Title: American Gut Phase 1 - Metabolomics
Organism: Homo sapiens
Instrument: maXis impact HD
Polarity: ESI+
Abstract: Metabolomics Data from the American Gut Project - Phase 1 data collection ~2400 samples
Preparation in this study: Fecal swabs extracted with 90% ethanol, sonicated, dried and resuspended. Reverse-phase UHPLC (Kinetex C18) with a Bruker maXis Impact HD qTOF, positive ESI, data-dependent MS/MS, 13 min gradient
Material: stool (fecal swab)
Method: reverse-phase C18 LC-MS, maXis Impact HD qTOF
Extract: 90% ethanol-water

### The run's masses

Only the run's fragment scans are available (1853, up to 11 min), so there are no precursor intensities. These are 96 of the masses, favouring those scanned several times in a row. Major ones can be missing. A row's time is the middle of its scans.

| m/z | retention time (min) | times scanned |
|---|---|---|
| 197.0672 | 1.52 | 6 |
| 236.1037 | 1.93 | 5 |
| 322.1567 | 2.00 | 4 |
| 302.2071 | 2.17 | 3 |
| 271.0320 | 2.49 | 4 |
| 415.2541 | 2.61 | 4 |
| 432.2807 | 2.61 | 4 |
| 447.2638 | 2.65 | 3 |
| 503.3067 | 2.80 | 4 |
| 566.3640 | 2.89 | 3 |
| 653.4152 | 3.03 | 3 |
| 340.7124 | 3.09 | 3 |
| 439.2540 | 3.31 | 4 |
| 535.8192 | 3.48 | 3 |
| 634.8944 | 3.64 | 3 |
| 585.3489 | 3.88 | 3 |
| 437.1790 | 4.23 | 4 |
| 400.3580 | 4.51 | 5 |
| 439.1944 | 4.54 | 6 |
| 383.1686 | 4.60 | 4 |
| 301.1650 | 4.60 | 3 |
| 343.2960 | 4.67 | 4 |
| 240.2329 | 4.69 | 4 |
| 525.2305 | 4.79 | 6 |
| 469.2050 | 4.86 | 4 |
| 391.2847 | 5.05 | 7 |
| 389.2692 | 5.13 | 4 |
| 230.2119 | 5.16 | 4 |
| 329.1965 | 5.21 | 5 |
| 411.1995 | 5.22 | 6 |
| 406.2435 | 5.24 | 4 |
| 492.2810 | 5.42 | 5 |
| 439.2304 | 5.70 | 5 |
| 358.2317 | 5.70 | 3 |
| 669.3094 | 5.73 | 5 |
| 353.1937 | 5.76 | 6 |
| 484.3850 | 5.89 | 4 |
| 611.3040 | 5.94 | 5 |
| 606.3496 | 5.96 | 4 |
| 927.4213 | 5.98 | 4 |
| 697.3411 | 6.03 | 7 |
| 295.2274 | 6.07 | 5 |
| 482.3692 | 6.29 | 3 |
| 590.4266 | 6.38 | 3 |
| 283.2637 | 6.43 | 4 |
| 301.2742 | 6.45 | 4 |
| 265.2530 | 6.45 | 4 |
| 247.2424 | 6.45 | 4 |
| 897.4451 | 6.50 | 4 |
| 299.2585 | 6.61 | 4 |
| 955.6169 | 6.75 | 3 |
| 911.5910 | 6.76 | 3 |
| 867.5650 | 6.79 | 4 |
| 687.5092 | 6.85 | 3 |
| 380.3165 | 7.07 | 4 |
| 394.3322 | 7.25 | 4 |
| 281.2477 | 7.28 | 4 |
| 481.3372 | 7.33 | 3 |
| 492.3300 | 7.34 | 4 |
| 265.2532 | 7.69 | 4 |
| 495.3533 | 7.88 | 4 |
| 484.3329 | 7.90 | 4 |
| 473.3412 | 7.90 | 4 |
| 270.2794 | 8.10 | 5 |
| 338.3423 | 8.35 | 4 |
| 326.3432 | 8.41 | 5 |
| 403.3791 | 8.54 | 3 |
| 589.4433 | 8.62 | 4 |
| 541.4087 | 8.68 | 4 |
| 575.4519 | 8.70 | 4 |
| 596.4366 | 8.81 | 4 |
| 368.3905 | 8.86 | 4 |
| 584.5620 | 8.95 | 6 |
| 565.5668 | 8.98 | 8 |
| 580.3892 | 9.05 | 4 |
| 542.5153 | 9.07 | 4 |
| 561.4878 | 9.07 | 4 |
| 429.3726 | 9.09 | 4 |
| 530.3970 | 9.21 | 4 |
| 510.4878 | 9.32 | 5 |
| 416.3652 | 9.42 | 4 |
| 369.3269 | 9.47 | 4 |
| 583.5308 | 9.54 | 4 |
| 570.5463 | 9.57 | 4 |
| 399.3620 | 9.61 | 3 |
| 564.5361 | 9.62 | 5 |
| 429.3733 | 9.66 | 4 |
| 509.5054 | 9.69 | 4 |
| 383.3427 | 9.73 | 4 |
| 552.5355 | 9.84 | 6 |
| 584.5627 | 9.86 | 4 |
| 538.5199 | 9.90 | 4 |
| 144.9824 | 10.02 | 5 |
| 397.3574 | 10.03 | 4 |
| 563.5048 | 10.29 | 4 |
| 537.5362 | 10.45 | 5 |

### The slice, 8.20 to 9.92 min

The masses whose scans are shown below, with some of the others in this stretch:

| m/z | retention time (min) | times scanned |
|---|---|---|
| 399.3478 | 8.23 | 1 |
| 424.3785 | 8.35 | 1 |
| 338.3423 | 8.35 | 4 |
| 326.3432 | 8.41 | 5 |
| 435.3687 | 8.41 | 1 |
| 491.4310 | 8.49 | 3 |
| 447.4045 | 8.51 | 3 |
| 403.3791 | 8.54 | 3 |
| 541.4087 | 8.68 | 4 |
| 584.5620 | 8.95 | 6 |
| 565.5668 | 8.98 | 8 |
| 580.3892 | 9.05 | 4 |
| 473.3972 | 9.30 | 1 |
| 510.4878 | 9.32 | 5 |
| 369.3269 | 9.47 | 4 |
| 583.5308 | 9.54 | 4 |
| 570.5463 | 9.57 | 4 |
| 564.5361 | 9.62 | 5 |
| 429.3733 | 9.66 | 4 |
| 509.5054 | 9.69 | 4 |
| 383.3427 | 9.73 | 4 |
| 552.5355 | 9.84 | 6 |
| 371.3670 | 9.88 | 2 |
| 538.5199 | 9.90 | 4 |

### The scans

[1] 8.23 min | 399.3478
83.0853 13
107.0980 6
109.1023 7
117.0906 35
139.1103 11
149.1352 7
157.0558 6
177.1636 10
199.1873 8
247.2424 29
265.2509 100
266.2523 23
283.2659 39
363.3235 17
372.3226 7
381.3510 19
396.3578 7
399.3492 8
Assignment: Composition C24H47O4+; not identified further. A better scan would help confirm this.

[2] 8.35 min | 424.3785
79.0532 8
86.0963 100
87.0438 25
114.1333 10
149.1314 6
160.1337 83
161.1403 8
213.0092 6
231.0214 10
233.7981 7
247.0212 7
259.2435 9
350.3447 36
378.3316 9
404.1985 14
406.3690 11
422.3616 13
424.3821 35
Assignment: Ion C26H50NO3+, likely [M+H]+ of C26H49NO3; structure open. Confidence 0.96. Likely class: Carboxylic acids and derivatives.

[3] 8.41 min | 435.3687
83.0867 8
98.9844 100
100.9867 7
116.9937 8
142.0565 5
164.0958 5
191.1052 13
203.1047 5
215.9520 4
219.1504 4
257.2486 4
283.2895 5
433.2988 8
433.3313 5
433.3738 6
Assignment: Best ion formula, uncertain: C24H51O6+. Another ion of the same compound would help confirm this. Much of the strong signal is not assigned to this ion.

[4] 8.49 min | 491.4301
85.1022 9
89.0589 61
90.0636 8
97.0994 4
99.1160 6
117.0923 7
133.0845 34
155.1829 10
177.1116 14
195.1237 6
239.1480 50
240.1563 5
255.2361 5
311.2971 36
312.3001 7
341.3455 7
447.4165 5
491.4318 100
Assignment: Ion C28H59O6+, likely [M+H]+ of C28H58O6; structure open. Confidence 0.93. Likely class: Organooxygen compounds.
Chance of each structure for C28H58O6 [M+H]+: 2-[2-[2-[2-(2-octadecoxyethoxy)ethoxy]ethoxy]ethoxy]ethanol, CCCCCCCCCCCCCCCCCCOCCOCCOCCOCCOCCO: 0.46; something else: 0.54

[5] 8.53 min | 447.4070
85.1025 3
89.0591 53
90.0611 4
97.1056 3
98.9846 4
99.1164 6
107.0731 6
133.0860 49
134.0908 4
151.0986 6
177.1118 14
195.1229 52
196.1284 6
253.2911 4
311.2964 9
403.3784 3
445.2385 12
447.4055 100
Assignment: Ion C26H55O5+, likely [M+H]+ of C26H54O5; structure open. Confidence 0.92.
Chance of each structure for C26H54O5 [M+H]+: 2-[2-[2-(2-octadecoxyethoxy)ethoxy]ethoxy]ethanol, CCCCCCCCCCCCCCCCCCOCCOCCOCCOCCO: 0.49; something else: 0.51

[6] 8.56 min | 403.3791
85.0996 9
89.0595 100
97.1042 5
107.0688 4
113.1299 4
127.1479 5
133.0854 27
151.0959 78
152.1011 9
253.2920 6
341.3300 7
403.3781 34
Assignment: Ion C24H51O4+, likely [M+H]+ of C24H50O4; structure open. Confidence 0.92. Likely class: Organooxygen compounds.
Chance of each structure for C24H50O4 [M+H]+: 2-[2-(2-octadecoxyethoxy)ethoxy]ethanol, CCCCCCCCCCCCCCCCCCOCCOCCOCCO: 0.50; something else: 0.50

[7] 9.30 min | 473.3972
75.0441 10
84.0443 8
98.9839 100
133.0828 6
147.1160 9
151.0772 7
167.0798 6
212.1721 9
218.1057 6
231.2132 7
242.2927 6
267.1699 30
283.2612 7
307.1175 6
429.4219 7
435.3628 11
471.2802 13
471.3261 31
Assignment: By mass alone: 84.0443 C4H6NO+, 75.0441 C3H7O2+.

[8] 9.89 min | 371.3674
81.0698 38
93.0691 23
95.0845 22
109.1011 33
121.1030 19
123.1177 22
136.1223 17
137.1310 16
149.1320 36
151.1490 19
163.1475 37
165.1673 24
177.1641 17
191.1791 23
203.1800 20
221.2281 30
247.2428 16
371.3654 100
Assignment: Composition C27H47+; not identified further. Confidence 0.95.

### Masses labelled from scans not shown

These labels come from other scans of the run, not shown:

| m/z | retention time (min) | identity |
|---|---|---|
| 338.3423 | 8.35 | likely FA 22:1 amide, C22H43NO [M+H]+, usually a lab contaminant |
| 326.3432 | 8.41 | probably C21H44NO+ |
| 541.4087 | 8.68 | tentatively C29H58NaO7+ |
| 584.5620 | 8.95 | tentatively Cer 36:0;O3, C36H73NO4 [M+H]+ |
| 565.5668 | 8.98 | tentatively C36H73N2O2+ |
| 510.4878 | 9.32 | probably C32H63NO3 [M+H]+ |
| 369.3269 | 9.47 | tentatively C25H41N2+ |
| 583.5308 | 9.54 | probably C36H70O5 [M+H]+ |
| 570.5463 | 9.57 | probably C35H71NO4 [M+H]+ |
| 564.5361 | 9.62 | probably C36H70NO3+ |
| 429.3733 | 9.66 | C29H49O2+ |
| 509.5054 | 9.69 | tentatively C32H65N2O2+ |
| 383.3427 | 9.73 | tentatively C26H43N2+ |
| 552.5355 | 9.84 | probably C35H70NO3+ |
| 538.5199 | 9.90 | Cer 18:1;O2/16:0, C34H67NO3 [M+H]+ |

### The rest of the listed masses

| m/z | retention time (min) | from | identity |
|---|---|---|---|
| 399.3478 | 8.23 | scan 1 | probably C24H47O4+ |
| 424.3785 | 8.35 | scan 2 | probably C26H49NO3 [M+H]+ |
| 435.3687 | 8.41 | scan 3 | tentatively C24H51O6+ (the spectrum may be mixed) |
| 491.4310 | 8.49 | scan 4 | probably C28H58O6 [M+H]+ |
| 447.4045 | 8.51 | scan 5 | probably C26H54O5 [M+H]+ |
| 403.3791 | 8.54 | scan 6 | probably C24H50O4 [M+H]+ |
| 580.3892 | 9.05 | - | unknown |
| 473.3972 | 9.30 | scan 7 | unknown |
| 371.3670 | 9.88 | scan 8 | C27H47+ |